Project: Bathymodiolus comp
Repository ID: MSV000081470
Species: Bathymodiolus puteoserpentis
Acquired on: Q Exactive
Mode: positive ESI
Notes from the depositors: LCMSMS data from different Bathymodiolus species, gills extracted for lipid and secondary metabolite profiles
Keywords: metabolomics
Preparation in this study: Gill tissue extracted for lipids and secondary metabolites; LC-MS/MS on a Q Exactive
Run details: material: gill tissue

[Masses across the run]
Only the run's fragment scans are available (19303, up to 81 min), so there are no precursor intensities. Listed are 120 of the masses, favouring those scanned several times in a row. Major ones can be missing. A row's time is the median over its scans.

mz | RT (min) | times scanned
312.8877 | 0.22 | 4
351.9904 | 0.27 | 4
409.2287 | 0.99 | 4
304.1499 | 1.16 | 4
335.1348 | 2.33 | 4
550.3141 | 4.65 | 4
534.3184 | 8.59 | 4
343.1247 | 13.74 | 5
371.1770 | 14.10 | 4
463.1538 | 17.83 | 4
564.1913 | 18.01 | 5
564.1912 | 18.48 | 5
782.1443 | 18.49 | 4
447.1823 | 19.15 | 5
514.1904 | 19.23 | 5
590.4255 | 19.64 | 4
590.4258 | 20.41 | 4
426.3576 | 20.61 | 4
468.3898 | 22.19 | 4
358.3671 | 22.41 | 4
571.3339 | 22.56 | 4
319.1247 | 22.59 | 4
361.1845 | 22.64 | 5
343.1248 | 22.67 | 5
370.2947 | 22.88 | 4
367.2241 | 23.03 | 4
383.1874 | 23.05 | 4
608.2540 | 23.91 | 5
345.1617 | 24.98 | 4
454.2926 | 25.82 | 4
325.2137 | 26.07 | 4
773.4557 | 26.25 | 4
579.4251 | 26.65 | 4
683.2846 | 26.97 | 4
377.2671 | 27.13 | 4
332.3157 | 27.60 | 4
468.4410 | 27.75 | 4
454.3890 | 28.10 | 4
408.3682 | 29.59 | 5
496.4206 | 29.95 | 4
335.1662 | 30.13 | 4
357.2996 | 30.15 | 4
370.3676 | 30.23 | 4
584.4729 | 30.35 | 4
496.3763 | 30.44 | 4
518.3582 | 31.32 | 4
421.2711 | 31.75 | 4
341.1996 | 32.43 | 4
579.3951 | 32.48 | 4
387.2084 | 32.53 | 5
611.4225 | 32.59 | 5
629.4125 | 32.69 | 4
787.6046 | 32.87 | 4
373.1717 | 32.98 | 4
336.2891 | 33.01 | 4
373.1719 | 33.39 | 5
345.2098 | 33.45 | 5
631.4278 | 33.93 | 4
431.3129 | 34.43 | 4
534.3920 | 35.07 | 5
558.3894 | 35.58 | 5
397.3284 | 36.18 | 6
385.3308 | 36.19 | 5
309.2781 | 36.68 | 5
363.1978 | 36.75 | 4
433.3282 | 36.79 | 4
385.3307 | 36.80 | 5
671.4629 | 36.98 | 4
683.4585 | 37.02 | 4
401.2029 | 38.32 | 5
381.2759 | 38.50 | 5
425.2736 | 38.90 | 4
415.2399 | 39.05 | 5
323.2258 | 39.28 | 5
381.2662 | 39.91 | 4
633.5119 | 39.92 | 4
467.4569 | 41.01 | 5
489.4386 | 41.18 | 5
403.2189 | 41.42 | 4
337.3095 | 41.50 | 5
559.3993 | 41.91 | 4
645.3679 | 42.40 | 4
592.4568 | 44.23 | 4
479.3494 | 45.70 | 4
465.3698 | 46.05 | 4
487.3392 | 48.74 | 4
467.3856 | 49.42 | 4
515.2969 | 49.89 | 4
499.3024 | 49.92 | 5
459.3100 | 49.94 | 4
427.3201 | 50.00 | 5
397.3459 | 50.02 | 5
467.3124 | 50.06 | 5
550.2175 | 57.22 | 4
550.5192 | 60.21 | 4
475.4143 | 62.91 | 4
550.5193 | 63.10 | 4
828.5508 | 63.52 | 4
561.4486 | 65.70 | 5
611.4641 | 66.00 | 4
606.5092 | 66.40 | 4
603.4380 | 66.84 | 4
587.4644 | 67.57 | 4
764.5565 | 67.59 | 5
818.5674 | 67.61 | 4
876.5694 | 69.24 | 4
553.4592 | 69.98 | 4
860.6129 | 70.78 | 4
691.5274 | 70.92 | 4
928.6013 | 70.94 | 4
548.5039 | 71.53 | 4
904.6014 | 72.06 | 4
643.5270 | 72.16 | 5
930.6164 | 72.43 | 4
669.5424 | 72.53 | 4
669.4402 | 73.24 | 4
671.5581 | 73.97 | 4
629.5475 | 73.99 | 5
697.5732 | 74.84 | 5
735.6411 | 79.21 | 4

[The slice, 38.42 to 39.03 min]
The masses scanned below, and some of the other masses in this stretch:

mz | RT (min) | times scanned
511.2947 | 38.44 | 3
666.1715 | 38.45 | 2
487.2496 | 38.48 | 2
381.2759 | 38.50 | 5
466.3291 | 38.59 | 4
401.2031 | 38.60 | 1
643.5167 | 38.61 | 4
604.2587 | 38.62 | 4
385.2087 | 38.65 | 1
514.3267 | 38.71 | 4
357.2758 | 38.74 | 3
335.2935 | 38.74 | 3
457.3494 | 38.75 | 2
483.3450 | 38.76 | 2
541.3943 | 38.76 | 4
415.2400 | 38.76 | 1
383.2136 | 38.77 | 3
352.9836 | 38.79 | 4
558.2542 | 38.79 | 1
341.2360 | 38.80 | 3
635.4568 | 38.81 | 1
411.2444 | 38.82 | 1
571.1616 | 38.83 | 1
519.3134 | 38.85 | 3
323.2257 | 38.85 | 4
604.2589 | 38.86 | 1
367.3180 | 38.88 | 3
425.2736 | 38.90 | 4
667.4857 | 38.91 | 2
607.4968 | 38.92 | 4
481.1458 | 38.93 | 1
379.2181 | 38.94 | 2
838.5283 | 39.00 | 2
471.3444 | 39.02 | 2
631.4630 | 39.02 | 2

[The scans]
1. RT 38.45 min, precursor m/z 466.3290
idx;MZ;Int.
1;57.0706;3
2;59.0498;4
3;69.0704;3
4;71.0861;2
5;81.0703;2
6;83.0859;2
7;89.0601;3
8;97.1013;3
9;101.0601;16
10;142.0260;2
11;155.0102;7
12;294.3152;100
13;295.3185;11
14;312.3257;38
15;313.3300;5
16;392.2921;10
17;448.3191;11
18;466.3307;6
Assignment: The ion is C23H49NO6P+.

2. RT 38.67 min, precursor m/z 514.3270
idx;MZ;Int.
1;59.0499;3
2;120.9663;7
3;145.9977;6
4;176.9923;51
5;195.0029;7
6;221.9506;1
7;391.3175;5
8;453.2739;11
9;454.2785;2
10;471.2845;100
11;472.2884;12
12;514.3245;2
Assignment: Likely the lipid LPE O-20:2 (C25H50NO6P, [M+Na]+).
Annotated peaks: 514.3245 C25H50NNaO6P+ precursor | 471.2845 C23H45NaO6P+ (loss of C2H5N) | 453.2739 C23H43NaO5P+ (loss of C2H7NO) | 195.0029 C3H9NaO6P+ | 176.9923 C3H7NaO5P+ | 145.9977 C2H6NNaO3P+

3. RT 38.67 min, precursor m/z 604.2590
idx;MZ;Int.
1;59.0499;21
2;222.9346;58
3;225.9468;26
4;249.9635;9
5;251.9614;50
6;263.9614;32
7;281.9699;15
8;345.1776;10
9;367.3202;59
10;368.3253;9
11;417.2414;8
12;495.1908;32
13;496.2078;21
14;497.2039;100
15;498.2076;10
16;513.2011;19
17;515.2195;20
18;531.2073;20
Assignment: No confident formula. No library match.

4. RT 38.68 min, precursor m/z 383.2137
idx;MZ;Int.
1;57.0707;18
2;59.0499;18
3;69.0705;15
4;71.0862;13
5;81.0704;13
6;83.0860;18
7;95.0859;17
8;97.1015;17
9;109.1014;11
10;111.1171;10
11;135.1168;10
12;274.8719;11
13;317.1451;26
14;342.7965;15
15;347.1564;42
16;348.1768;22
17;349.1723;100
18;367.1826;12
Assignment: Losses from the precursor: H2O + NH3 to 348.1768. Fragments with one fitting formula: 135.1168 C10H15+, 111.1171 C8H15+, 109.1014 C8H13+, 97.1015 C7H13+, 95.0859 C7H11+, 83.0860 C6H11+, 81.0704 C6H9+, 71.0862 C5H11+, 69.0705 C5H9+. No confident formula. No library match.

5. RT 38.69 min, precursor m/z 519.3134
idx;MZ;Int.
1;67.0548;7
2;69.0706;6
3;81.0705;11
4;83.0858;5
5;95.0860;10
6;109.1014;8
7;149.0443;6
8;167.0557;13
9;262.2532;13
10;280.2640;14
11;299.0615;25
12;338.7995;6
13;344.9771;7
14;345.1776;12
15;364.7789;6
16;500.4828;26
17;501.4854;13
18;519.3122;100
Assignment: Reads as siloxane background ion. This scan alone may not settle the call.

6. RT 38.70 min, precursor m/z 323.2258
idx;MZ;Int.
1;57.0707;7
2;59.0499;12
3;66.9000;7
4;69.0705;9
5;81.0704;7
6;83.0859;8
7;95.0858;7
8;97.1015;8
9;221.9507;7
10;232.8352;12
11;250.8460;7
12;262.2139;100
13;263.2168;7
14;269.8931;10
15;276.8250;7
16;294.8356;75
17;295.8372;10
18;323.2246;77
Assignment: Fragments with one fitting formula: 97.1015 C7H13+, 95.0858 C7H11+, 83.0859 C6H11+, 81.0704 C6H9+, 69.0705 C5H9+. No confident formula. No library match.

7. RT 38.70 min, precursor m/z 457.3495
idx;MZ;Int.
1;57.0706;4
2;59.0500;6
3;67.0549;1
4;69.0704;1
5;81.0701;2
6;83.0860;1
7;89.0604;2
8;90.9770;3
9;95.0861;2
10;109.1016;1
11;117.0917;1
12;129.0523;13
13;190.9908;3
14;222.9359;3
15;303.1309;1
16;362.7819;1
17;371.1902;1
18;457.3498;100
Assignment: Best ion formula, uncertain: C24H50NaO6+.
Annotated peaks: 457.3498 C24H50NaO6+ precursor | 129.0523 C4H10NaO3+ | 117.0917 C6H13O2+ | 109.1016 C8H13+ | 95.0861 C7H11+ | 83.0860 C6H11+ | 81.0701 C6H9+ | 69.0704 C5H9+ | 67.0549 C5H7+ | 59.0500 C3H7O+ | 57.0706 C4H9+

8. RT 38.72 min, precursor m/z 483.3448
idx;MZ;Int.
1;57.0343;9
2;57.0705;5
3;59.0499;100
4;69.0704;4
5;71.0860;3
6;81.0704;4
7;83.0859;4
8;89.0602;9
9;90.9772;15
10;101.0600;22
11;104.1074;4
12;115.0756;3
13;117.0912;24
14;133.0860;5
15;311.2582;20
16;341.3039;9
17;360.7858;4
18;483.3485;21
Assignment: Best ion formula, uncertain: C29H48NaO4+. This ion alone may not settle the call.
Annotated peaks: 483.3485 C29H48NaO4+ precursor | 311.2582 C19H35O3+ (loss of C10H13NaO) | 117.0912 C6H13O2+ | 101.0600 C5H9O2+ | 83.0859 C6H11+ | 81.0704 C6H9+ | 69.0704 C5H9+ | 59.0499 C3H7O+ | 57.0705 C4H9+ | 57.0343 C3H5O+

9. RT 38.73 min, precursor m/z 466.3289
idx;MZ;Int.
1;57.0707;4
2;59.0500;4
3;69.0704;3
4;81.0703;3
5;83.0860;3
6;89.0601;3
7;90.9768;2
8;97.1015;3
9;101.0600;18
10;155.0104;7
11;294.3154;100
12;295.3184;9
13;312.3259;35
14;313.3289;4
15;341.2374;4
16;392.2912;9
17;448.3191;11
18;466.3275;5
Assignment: Ion C23H49NO6P+, likely [M+H]+ of C23H48NO6P; structure open. Likely class: Glycerophospholipids.
Annotated peaks: 466.3275 C23H49NO6P+ precursor | 448.3191 C23H47NO5P+ (loss of H2O) | 312.3259 C20H42NO+ (loss of C3H7O5P) | 294.3154 C20H40N+ (loss of C3H9O6P) | 155.0104 C3H8O5P+ | 101.0600 C5H9O2+ | 59.0500 C3H7O+

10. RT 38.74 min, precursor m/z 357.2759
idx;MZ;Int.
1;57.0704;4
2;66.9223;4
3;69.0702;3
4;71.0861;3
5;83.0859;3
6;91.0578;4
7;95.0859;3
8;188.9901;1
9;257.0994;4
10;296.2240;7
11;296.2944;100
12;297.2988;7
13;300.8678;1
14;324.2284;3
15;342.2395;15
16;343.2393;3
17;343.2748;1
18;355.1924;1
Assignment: Best ion formula, uncertain: C22H38NaO2+. This ion alone may not settle the call. Much of the strong signal is not assigned to this ion.

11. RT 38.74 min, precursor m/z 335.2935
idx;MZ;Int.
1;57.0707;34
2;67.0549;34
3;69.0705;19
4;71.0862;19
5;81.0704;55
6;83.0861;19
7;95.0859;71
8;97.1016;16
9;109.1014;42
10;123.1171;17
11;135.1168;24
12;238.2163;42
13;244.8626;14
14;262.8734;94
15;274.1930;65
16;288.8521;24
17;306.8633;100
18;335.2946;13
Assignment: Fragments with one fitting formula: 135.1168 C10H15+, 123.1171 C9H15+, 109.1014 C8H13+, 97.1016 C7H13+, 95.0859 C7H11+, 83.0861 C6H11+, 81.0704 C6H9+, 71.0862 C5H11+, 69.0705 C5H9+, 67.0549 C5H7+. No confident formula. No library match.

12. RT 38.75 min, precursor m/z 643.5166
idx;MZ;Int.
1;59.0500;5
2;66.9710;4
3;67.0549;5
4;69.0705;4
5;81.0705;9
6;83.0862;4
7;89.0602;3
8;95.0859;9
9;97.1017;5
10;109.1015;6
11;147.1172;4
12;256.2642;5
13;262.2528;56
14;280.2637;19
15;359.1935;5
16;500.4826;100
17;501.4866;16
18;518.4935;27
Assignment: Tentatively CCCCCCCCCC=CCCC=CC(O)C(COP(=O)(O)CCN)NC(=O)CCCCCCCCCCCCCCC or a related isomer (C36H71N2O5P, [M+H]+). Likely class: Sphingolipids.
Annotated peaks: 518.4935 C34H64NO2+ (loss of C2H8NO3P) | 500.4826 C34H62NO+ | 280.2637 C18H34NO+ | 262.2528 C18H32N+ | 256.2642 C16H34NO+ | 109.1015 C8H13+ | 97.1017 C7H13+ | 95.0859 C7H11+ | 83.0862 C6H11+ | 81.0705 C6H9+ | 67.0549 C5H7+ | 59.0500 C3H7O+
Chance of each structure for C36H71N2O5P [M+H]+: CCCCCCCCCC=CCCC=CC(O)C(COP(=O)(O)CCN)NC(=O)CCCCCCCCCCCCCCC (0.38) | other (0.62)

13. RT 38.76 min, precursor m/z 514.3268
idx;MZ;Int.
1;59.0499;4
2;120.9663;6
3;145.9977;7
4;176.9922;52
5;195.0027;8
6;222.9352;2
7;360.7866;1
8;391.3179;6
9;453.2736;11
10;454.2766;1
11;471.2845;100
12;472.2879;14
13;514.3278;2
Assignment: Likely the lipid LPE O-20:2 (C25H50NO6P, [M+Na]+).
Annotated peaks: 514.3278 C25H50NNaO6P+ precursor | 471.2845 C23H45NaO6P+ (loss of C2H5N) | 195.0027 C3H9NaO6P+ | 176.9922 C3H7NaO5P+ | 145.9977 C2H6NNaO3P+

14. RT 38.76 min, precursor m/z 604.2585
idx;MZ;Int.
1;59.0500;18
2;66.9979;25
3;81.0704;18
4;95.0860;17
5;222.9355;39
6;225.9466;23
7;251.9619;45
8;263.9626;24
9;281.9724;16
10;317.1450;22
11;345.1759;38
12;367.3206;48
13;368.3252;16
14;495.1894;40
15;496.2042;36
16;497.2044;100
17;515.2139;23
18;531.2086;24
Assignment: Fragments with one fitting formula: 95.0860 C7H11+, 81.0704 C6H9+. No confident formula. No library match.

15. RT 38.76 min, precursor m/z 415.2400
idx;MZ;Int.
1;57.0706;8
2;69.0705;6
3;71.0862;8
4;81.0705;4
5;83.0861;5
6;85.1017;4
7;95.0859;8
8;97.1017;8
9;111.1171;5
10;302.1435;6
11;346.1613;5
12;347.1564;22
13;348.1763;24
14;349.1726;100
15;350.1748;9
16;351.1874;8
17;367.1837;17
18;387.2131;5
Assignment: Fragments with one fitting formula: 97.1017 C7H13+, 95.0859 C7H11+, 71.0862 C5H11+, 69.0705 C5H9+. No confident formula. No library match.

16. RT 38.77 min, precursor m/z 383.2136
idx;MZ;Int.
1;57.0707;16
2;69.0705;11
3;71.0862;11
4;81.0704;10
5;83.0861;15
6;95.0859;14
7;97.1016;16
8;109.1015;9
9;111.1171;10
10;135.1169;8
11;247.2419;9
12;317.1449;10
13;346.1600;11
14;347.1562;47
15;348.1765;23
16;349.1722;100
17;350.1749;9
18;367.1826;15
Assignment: Losses from the precursor: H2O + NH3 to 348.1765. Fragments with one fitting formula: 135.1169 C10H15+, 111.1171 C8H15+, 109.1015 C8H13+, 97.1016 C7H13+, 95.0859 C7H11+, 83.0861 C6H11+, 81.0704 C6H9+, 71.0862 C5H11+, 69.0705 C5H9+. No confident formula. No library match.

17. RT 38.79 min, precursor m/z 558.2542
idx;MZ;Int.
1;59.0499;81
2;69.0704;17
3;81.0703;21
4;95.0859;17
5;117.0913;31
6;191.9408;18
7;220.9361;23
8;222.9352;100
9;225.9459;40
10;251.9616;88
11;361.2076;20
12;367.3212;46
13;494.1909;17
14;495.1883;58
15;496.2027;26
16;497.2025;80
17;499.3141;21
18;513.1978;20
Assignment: Losses from the precursor: C2H7N to 513.1978. Fragments with one fitting formula: 117.0913 C6H13O2+, 95.0859 C7H11+, 81.0703 C6H9+, 69.0704 C5H9+. No confident formula. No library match.

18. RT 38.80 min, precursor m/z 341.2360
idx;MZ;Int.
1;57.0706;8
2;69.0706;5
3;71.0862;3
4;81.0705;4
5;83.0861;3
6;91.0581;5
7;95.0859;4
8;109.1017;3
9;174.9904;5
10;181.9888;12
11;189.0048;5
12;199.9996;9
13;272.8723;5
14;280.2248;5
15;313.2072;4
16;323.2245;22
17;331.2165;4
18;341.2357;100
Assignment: Fragments with one fitting formula: 109.1017 C8H13+, 95.0859 C7H11+, 83.0861 C6H11+, 81.0705 C6H9+, 71.0862 C5H11+, 69.0706 C5H9+. No confident formula. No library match.

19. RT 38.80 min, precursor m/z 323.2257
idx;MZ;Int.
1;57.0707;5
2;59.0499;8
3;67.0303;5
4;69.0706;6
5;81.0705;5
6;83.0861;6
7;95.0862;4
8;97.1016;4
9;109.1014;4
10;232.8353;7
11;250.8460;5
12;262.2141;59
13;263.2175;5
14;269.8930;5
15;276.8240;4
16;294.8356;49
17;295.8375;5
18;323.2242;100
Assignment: Fragments with one fitting formula: 109.1014 C8H13+, 97.1016 C7H13+, 95.0862 C7H11+, 83.0861 C6H11+, 81.0705 C6H9+, 69.0706 C5H9+. No confident formula. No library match.

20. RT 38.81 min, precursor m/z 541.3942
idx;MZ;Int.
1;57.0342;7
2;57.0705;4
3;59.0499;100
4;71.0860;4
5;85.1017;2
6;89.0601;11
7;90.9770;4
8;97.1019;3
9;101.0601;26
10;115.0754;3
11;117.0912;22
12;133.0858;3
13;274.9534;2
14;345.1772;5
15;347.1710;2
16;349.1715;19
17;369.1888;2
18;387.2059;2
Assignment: Tentatively PPG (9), CC(O)COC(C)COC(C)COC(C)COC(C)COC(C)COC(C)COC(C)COC(C)CO (C27H56O10, [M+H]+). Likely class: Organooxygen compounds.
Annotated peaks: 345.1772 C13H29O10+ (loss of C14H28) | 117.0912 C6H13O2+ | 101.0601 C5H9O2+ | 89.0601 C4H9O2+ | 71.0860 C5H11+ | 59.0499 C3H7O+ | 57.0342 C3H5O+
Chance of each structure for C27H56O10 [M+H]+: PPG (9), CC(O)COC(C)COC(C)COC(C)COC(C)COC(C)COC(C)COC(C)COC(C)CO (0.61) | other (0.39)

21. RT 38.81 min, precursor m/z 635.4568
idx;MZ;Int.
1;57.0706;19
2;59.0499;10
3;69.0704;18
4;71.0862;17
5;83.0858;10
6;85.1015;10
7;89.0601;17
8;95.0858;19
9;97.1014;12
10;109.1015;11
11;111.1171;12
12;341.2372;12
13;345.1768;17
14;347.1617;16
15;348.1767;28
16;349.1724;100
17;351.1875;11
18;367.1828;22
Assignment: Fragments with one fitting formula: 111.1171 C8H15+, 109.1015 C8H13+, 97.1014 C7H13+, 95.0858 C7H11+, 89.0601 C4H9O2+, 85.1015 C6H13+, 83.0858 C6H11+, 71.0862 C5H11+, 69.0704 C5H9+, 57.0706 C4H9+. Often a marker: 89.0601 (polyethylene glycol unit); isomers are possible. No confident formula. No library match.

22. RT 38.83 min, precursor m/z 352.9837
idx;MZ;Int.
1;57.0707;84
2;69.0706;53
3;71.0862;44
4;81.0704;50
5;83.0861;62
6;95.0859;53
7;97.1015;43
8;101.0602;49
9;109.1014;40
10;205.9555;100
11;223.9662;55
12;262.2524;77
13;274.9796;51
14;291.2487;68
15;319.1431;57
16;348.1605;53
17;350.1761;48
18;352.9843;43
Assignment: Fragments with one fitting formula: 109.1014 C8H13+, 101.0602 C5H9O2+, 97.1015 C7H13+, 95.0859 C7H11+, 83.0861 C6H11+, 81.0704 C6H9+, 71.0862 C5H11+, 69.0706 C5H9+. No confident formula. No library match.

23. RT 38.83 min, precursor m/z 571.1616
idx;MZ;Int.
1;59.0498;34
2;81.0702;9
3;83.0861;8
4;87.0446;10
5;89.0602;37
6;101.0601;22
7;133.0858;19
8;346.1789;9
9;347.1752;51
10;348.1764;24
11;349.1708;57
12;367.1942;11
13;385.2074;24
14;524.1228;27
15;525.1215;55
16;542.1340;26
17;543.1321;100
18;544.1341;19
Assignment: Losses from the precursor: C2H4 to 543.1321, C2H6O to 525.1215. Fragments with one fitting formula: 101.0601 C5H9O2+, 89.0602 C4H9O2+, 87.0446 C4H7O2+, 83.0861 C6H11+, 81.0702 C6H9+, 59.0498 C3H7O+. Often a marker: 89.0602 (polyethylene glycol unit); isomers are possible. No confident formula. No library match.

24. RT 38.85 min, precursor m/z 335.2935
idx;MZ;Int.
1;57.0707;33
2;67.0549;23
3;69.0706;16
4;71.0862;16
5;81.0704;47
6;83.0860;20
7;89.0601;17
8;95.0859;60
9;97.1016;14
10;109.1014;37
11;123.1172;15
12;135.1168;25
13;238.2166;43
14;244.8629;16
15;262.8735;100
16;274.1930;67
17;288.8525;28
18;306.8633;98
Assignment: Fragments with one fitting formula: 135.1168 C10H15+, 123.1172 C9H15+, 109.1014 C8H13+, 97.1016 C7H13+, 95.0859 C7H11+, 89.0601 C4H9O2+, 83.0860 C6H11+, 81.0704 C6H9+, 71.0862 C5H11+, 69.0706 C5H9+, 67.0549 C5H7+. Often a marker: 89.0601 (polyethylene glycol unit); isomers are possible. No confident formula. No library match.

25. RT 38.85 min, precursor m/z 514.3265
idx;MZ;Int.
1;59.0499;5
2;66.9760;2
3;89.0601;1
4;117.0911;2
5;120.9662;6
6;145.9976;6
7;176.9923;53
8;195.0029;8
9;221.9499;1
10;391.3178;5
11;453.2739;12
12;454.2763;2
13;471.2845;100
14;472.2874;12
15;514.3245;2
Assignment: Likely the lipid LPE O-20:2 (C25H50NO6P, [M+Na]+).
Annotated peaks: 514.3245 C25H50NNaO6P+ precursor | 471.2845 C23H45NaO6P+ (loss of C2H5N) | 453.2739 C23H43NaO5P+ (loss of C2H7NO) | 195.0029 C3H9NaO6P+ | 176.9923 C3H7NaO5P+ | 145.9976 C2H6NNaO3P+ | 59.0499 C3H7O+

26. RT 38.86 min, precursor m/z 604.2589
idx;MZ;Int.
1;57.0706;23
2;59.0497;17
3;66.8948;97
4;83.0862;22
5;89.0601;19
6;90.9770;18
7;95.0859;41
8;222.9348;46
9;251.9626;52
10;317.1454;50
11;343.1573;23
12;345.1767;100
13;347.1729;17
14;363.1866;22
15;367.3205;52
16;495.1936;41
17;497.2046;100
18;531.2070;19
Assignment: Fragments with one fitting formula: 95.0859 C7H11+, 89.0601 C4H9O2+, 83.0862 C6H11+, 59.0497 C3H7O+, 57.0706 C4H9+. Often a marker: 89.0601 (polyethylene glycol unit); isomers are possible. No confident formula. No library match.

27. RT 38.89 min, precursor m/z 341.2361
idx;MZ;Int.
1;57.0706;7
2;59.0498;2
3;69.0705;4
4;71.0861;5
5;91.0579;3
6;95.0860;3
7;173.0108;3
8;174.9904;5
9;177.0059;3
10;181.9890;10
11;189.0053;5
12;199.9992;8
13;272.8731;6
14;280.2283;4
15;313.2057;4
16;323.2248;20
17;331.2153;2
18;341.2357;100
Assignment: Losses from the precursor: C2H4 to 313.2057. Fragments with one fitting formula: 95.0860 C7H11+, 71.0861 C5H11+, 69.0705 C5H9+, 59.0498 C3H7O+. No confident formula. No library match.

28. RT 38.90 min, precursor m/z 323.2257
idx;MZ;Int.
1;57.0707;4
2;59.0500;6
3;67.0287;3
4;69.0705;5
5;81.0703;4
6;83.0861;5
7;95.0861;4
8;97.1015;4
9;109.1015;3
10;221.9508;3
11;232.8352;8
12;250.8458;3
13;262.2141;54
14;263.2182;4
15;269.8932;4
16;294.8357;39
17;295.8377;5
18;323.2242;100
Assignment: Fragments with one fitting formula: 109.1015 C8H13+, 97.1015 C7H13+, 95.0861 C7H11+, 83.0861 C6H11+, 81.0703 C6H9+, 69.0705 C5H9+, 67.0287 C3H3N2+. No confident formula. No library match.

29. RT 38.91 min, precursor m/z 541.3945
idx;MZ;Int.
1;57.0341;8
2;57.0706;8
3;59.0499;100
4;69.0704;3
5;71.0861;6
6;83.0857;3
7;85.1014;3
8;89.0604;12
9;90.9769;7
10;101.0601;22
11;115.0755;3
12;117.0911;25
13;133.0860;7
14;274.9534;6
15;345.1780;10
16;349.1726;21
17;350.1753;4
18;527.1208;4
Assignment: Tentatively PPG (9), CC(O)COC(C)COC(C)COC(C)COC(C)COC(C)COC(C)COC(C)COC(C)CO (C27H56O10, [M+H]+). Likely class: Organooxygen compounds.
Annotated peaks: 133.0860 C6H13O3+ | 117.0911 C6H13O2+ | 101.0601 C5H9O2+ | 89.0604 C4H9O2+ | 71.0861 C5H11+ | 59.0499 C3H7O+ | 57.0706 C4H9+ | 57.0341 C3H5O+
Chance of each structure for C27H56O10 [M+H]+: PPG (9), CC(O)COC(C)COC(C)COC(C)COC(C)COC(C)COC(C)COC(C)COC(C)CO (0.61) | other (0.39)

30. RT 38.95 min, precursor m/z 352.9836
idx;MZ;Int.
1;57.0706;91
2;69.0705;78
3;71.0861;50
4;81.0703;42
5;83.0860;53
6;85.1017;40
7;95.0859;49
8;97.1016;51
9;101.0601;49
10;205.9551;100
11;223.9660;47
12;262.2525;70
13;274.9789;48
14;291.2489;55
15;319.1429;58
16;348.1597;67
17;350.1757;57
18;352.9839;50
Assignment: Fragments with one fitting formula: 101.0601 C5H9O2+, 97.1016 C7H13+, 95.0859 C7H11+, 85.1017 C6H13+, 83.0860 C6H11+, 81.0703 C6H9+, 71.0861 C5H11+, 69.0705 C5H9+. No confident formula. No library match.

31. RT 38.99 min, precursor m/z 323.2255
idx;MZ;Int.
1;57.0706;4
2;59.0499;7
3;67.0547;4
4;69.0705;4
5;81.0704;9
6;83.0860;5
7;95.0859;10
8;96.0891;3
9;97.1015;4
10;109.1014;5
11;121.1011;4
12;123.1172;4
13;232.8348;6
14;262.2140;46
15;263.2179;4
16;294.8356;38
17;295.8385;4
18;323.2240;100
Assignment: Fragments with one fitting formula: 123.1172 C9H15+, 121.1011 C9H13+, 109.1014 C8H13+, 97.1015 C7H13+, 95.0859 C7H11+, 83.0860 C6H11+, 81.0704 C6H9+, 69.0705 C5H9+, 67.0547 C5H7+, 59.0499 C3H7O+, 57.0706 C4H9+. No confident formula. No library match.

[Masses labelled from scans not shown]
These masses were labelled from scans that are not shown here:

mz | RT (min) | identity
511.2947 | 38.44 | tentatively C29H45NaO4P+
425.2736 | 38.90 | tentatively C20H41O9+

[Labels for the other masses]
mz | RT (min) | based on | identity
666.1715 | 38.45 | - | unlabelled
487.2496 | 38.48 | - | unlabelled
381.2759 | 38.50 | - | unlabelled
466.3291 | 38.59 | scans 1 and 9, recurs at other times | probably C23H48NO6P [M+H]+ (perhaps background, or a peak's tail)
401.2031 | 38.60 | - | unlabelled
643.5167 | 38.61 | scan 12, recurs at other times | tentatively CCCCCCCCCC=CCCC=CC(O)C(COP(=O)(O)CCN)NC(=O)CCCCCCCCCCCCCCC or an isomer, C36H71N2O5P [M+H]+ (perhaps background, or a peak's tail)
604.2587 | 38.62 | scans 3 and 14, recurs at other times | unlabelled (perhaps background, or a peak's tail)
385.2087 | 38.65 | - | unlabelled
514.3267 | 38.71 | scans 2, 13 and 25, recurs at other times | likely LPE O-20:2, C25H50NO6P [M+Na]+ (perhaps background, or a peak's tail)
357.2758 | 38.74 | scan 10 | tentatively C22H38NaO2+ (the spectrum may be mixed)
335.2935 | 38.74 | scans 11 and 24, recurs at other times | unlabelled (perhaps background, or a peak's tail)
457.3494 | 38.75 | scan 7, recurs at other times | tentatively C24H50NaO6+ (perhaps background, or a peak's tail)
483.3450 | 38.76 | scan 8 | tentatively C29H48NaO4+
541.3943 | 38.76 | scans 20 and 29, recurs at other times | tentatively PPG (9), C27H56O10 [M+H]+, usually a lab contaminant (perhaps background, or a peak's tail)
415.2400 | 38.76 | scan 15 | unlabelled
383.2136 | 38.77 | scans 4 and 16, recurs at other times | unlabelled (perhaps background, or a peak's tail)
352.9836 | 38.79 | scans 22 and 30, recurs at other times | unlabelled (perhaps background, or a peak's tail)
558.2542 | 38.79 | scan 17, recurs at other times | unlabelled (perhaps background, or a peak's tail)
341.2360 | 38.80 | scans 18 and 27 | unlabelled
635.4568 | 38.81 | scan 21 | unlabelled
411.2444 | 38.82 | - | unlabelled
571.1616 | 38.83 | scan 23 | unlabelled
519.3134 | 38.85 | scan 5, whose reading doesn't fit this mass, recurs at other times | unlabelled (perhaps background, or a peak's tail)
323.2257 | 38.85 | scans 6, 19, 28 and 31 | unlabelled
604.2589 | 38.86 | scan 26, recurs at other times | unlabelled (perhaps background, or a peak's tail)
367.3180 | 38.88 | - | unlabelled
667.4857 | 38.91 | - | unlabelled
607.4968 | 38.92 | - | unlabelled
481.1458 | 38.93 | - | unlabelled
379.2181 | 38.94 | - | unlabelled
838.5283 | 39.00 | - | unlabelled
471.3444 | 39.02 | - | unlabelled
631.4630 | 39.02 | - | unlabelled